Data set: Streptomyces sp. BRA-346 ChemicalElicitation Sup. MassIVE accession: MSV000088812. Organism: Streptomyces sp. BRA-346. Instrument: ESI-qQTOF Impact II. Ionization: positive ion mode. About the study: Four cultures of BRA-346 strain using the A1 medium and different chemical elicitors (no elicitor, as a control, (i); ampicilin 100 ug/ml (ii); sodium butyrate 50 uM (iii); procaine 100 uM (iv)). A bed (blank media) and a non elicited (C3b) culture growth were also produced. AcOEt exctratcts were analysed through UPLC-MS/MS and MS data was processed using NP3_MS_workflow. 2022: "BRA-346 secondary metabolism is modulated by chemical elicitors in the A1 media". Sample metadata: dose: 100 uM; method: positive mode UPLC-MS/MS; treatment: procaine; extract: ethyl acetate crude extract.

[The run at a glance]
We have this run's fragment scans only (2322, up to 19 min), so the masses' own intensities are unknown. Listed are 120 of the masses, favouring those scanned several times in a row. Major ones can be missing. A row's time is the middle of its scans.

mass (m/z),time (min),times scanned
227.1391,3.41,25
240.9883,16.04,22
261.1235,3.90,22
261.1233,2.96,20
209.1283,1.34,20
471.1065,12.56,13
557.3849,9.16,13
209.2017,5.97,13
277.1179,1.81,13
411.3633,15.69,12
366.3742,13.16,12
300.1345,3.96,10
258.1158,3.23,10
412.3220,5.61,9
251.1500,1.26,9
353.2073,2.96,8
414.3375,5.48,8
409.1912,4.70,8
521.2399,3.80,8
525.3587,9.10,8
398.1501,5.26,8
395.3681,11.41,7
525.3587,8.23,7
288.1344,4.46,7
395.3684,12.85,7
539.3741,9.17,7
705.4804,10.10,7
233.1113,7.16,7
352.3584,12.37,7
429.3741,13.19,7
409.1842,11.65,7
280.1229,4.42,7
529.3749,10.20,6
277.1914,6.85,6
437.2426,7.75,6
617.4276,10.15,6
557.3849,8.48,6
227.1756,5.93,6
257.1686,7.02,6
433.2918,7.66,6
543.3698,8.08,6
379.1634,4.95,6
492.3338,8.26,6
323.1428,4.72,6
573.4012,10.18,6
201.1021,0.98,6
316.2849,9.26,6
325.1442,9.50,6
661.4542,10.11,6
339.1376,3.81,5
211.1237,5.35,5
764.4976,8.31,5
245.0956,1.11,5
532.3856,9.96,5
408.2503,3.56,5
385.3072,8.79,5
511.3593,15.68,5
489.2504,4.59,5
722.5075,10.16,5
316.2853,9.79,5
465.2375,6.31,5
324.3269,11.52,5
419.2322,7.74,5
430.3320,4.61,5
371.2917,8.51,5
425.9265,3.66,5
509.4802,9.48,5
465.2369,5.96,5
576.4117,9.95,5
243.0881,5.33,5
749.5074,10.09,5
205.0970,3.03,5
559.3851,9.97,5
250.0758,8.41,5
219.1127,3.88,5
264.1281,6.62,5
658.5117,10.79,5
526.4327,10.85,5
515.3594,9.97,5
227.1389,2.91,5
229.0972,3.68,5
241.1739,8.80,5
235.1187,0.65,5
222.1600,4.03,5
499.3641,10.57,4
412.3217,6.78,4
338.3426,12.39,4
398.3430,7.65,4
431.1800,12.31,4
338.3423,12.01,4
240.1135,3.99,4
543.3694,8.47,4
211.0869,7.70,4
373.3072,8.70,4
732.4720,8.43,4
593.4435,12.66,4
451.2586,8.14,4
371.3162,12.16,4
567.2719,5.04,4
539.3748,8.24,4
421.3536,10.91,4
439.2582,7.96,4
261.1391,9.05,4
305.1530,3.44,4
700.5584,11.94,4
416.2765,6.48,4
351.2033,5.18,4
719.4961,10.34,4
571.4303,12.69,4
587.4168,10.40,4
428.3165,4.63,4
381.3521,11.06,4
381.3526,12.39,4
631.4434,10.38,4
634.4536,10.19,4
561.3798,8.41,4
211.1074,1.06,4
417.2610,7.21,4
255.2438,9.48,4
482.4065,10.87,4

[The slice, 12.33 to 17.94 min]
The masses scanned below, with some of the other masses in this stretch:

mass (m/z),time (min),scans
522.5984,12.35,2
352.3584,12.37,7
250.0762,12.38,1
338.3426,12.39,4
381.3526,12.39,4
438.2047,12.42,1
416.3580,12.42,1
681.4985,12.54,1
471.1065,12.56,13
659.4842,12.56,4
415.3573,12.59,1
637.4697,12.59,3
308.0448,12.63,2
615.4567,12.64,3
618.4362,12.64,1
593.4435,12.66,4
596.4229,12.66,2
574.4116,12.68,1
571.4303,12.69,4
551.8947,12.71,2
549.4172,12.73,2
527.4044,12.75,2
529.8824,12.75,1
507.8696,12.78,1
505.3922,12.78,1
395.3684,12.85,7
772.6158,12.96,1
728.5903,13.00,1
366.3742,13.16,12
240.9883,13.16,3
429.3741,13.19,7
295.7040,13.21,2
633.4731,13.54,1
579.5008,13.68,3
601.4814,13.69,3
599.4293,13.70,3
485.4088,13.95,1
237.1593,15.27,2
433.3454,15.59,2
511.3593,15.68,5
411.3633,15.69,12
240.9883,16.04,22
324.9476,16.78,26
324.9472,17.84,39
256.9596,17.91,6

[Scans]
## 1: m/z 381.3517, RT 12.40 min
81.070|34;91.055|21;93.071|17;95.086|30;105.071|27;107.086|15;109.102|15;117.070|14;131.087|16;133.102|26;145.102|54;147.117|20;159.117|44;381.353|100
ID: C28H45+; most likely C28H48O2 as [M+H-2H2O]+. No structure assigned. (p = 0.81). Likely class: Steroids and steroid derivatives.
Peak assignments:
- 81.070 C6H9+
- 91.055 C7H7+
- 93.071 C7H9+
- 95.086 C7H11+
- 105.071 C8H9+
- 107.086 C8H11+
- 109.102 C8H13+
- 117.070 C9H9+
- 131.087 C10H11+
- 133.102 C10H13+
- 145.102 C11H13+
- 147.117 C11H15+
- 159.117 C12H15+
- 381.353 precursor

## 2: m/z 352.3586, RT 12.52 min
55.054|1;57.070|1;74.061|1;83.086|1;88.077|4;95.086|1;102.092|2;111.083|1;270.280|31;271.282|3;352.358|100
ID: Tentatively N-cyclohexylheptadecanamide, CCCCCCCCCCCCCCCCC(=O)NC1CCCCC1 or a related isomer (C23H45NO, [M+H]+). (p = 0.68).
Peak assignments:
- 83.086 C6H11+
- 88.077 C4H10NO+
- 102.092 C5H12NO+
- 270.280 C17H36NO+ loss of C6H10
- 352.358 precursor

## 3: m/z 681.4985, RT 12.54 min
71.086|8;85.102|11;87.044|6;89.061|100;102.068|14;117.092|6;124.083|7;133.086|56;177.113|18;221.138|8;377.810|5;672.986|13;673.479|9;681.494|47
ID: Low-mass fragments fit 133.086 C6H13O3+, 117.092 C6H13O2+, 89.061 C4H9O2+, 87.044 C4H7O2+, 71.086 C5H11+.

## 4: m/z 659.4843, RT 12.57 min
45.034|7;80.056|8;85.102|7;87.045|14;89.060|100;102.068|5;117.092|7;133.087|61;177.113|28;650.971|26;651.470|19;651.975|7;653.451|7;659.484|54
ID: Low-mass fragments fit 133.087 C6H13O3+, 117.092 C6H13O2+, 89.060 C4H9O2+, 87.045 C4H7O2+, 85.102 C6H13+.

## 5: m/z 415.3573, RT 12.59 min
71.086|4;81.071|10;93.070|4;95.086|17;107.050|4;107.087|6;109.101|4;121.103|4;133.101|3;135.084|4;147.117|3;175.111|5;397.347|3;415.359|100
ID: C28H47O2+; most likely C28H46O2 as [M+H]+. No structure assigned. (p = 0.79). Likely class: Steroids and steroid derivatives.
Candidates for C28H46O2 [M+H]+, with the chance of each:
- 7-Ketocampesterol, CC(C)C(C)CCC(C)C1CCC2C3C(=O)C=C4CC(O)CCC4(C)C3CCC12C (0.12)
- CC(C)C(C)CCC(C)C1CCC2C3C(C=O)=C4CC(O)CCC4(C)C3CCC12C (0.10)
- 5a-Campestan-3,6-dion, CC(C)C(C)CCC(C)C1CCC2C3CC(=O)C4CC(=O)CCC4(C)C3CCC12C (0.04)
- CCC(CCCC1CCC2C3C(=O)C=C4CC(O)CCC4(C)C3CCC12C)C(C)C (0.04)
- CC(CCCC(C)(C)C)C1CCC2C3C(=O)C=C4CC(O)CCC4(C)C3CCC12C (0.03)
- not listed (0.67)
Peak assignments:
- 71.086 C5H11+
- 81.071 C6H9+
- 93.070 C7H9+
- 95.086 C7H11+
- 107.050 C7H7O+
- 107.087 C8H11+
- 109.101 C8H13+
- 147.117 C11H15+
- 415.359 precursor

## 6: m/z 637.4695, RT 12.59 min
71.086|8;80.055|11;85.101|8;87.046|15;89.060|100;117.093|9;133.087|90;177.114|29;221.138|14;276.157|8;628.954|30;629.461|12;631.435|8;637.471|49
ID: Low-mass fragments fit 133.087 C6H13O3+, 89.060 C4H9O2+, 85.101 C6H13+, 71.086 C5H11+.

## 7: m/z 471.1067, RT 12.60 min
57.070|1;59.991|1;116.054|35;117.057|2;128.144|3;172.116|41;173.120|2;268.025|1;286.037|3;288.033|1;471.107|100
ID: Reads as aluminium adduct ion (AlC17H25O12Na+). (p = 0.61)

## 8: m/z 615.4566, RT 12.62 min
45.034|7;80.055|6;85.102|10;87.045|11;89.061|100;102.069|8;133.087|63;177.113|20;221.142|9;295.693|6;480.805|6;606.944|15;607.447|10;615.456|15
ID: Low-mass fragments fit 133.087 C6H13O3+, 89.061 C4H9O2+, 87.045 C4H7O2+, 85.102 C6H13+, 45.034 C2H5O+.

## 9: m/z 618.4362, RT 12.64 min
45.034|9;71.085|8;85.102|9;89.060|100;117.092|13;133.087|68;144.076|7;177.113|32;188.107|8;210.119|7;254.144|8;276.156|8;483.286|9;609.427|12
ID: Low-mass fragments fit 133.087 C6H13O3+, 117.092 C6H13O2+, 89.060 C4H9O2+, 85.102 C6H13+, 45.034 C2H5O+.

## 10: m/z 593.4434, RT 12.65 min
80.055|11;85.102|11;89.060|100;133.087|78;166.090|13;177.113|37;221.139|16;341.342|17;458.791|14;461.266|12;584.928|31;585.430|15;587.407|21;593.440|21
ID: Low-mass fragments fit 133.087 C6H13O3+, 89.060 C4H9O2+, 85.102 C6H13+.

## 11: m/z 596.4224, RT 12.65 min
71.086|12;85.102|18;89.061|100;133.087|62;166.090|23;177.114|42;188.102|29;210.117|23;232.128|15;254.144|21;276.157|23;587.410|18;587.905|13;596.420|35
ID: Low-mass fragments fit 133.087 C6H13O3+, 89.061 C4H9O2+, 85.102 C6H13+, 71.086 C5H11+.

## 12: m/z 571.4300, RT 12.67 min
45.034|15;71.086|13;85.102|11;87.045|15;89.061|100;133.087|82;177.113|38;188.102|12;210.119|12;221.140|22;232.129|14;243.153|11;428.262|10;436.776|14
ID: Low-mass fragments fit 133.087 C6H13O3+, 87.045 C4H7O2+, 71.086 C5H11+.

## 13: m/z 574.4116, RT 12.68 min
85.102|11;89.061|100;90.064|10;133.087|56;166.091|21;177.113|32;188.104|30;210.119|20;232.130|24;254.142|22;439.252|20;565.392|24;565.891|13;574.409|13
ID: Low-mass fragments fit 133.087 C6H13O3+, 89.061 C4H9O2+, 85.102 C6H13+.

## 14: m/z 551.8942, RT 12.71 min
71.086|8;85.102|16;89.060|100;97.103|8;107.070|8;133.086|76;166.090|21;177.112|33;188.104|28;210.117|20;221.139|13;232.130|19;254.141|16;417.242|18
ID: Low-mass fragments fit 89.060 C4H9O2+, 85.102 C6H13+, 71.086 C5H11+.

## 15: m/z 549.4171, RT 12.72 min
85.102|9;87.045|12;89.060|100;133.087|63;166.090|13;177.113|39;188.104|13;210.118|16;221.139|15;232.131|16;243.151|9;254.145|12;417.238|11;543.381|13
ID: Low-mass fragments fit 133.087 C6H13O3+, 89.060 C4H9O2+, 85.102 C6H13+.

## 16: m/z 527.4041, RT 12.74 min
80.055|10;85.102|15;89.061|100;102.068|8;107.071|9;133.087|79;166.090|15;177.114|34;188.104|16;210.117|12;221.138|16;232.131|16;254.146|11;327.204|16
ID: Low-mass fragments fit 133.087 C6H13O3+, 107.071 C4H11O3+, 89.061 C4H9O2+, 85.102 C6H13+.

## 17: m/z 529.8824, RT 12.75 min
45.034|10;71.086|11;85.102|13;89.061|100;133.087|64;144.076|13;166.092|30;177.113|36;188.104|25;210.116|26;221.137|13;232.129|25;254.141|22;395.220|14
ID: Low-mass fragments fit 133.087 C6H13O3+, 89.061 C4H9O2+, 85.102 C6H13+, 71.086 C5H11+.

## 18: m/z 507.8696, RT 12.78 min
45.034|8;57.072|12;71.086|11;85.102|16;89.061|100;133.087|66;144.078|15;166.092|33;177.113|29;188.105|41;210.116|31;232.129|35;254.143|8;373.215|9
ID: Low-mass fragments fit 133.087 C6H13O3+, 89.061 C4H9O2+, 85.102 C6H13+, 71.086 C5H11+.

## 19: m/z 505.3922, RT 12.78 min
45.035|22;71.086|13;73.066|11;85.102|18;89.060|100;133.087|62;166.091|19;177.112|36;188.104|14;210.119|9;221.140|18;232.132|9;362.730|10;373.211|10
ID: Ion formula probably C31H53O5+. (p = 0.58).
Peak assignments:
- 71.086 C5H11+
- 73.066 C4H9O+
- 85.102 C6H13+

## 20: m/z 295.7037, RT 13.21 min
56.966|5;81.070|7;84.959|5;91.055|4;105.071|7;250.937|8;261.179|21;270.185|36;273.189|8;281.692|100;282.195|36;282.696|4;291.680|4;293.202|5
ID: Low-mass fragments fit 81.070 C6H9+.

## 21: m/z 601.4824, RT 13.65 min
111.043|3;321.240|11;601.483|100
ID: Ion formula probably C36H66NaO5+. A better scan would help confirm this.

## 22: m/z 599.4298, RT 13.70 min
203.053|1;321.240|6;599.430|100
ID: Ion formula C35H60NaO6+; adduct and structure open.

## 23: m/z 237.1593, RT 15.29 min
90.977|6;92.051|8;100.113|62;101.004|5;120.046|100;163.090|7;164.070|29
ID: [M+H]+ of C13H20N2O2; probably Procaine, CCN(CC)CCOC(=O)c1ccc(N)cc1 or a near isomer. (p = 0.76). Likely class: Benzene and substituted derivatives.
Candidates for C13H20N2O2 [M+H]+, with the chance of each:
- Procaine, CCN(CC)CCOC(=O)c1ccc(N)cc1 (0.44)
- Metabutethamine, CC(C)CNCCOC(=O)c1cccc(N)c1 (0.04)
- not listed (0.52)
Peak assignments:
- 100.113 C6H14N+
- 120.046 C7H6NO+

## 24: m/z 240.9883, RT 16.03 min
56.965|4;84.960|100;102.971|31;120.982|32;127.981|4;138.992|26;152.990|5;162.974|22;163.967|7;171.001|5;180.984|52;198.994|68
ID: Reads as inorganic or metal-containing ion. (p = 0.80)

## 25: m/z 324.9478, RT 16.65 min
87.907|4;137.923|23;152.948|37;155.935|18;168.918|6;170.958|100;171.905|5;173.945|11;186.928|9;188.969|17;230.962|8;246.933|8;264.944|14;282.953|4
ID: Reads as inorganic or metal-containing ion. (p = 0.80)

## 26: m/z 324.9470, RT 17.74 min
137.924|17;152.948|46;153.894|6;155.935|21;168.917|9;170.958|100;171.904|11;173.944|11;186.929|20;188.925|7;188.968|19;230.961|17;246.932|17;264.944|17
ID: Reads as inorganic or metal-containing ion. (p = 0.80)

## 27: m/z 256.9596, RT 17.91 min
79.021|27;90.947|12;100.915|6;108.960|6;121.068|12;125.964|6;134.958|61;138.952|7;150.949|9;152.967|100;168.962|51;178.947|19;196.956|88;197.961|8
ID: Reads as inorganic or metal-containing ion. (p = 0.80)

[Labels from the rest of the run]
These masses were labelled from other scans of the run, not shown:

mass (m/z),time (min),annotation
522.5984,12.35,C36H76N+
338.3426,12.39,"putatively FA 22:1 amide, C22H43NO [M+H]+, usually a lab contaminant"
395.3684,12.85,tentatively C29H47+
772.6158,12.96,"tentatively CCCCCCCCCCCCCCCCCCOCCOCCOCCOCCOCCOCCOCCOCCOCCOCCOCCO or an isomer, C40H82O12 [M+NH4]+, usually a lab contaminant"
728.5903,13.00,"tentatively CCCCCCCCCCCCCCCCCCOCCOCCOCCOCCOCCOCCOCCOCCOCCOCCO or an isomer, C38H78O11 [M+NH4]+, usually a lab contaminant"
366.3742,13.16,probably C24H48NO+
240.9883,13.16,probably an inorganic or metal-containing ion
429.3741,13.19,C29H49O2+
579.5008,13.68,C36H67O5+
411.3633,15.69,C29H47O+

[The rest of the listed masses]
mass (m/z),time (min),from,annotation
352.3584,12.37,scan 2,"tentatively N-cyclohexylheptadecanamide or an isomer, C23H45NO [M+H]+"
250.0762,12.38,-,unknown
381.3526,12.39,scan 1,probably C28H48O2 [M+H-2H2O]+
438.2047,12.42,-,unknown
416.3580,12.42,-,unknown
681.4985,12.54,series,"likely an ethoxylated polymer, in a series with steps of C2H4O"
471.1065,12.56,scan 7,probably an aluminium adduct ion
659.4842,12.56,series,"likely an ethoxylated polymer, in a series with steps of C2H4O"
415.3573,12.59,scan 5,probably C28H46O2 [M+H]+
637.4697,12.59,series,"likely an ethoxylated polymer, in a series with steps of C2H4O"
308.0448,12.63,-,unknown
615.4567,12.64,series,"likely an ethoxylated polymer, in a series with steps of C2H4O"
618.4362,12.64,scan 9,unknown
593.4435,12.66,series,"likely an ethoxylated polymer, in a series with steps of C2H4O"
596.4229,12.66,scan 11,unknown
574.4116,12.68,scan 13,unknown
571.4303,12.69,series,"likely an ethoxylated polymer, in a series with steps of C2H4O"
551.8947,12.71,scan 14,unknown
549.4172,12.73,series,"likely an ethoxylated polymer, in a series with steps of C2H4O"
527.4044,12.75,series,"likely an ethoxylated polymer, in a series with steps of C2H4O"
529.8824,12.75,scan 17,unknown
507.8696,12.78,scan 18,unknown
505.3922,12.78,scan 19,"tentatively C31H53O5+, in a PEG-type series, so probably a contaminant"
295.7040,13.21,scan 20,unknown
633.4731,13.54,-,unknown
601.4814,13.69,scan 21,tentatively C36H66NaO5+
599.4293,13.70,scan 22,probably C35H60NaO6+
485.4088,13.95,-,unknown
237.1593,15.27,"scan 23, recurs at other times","likely Procaine or an isomer, C13H20N2O2 [M+H]+ (perhaps background, or a peak's tail)"
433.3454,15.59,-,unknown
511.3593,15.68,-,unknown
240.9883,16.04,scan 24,probably an inorganic or metal-containing ion
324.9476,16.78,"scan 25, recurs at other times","probably an inorganic or metal-containing ion (perhaps background, or a peak's tail)"
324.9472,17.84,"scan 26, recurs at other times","probably an inorganic or metal-containing ion (perhaps background, or a peak's tail)"
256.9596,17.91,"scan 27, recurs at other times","probably an inorganic or metal-containing ion (perhaps background, or a peak's tail)"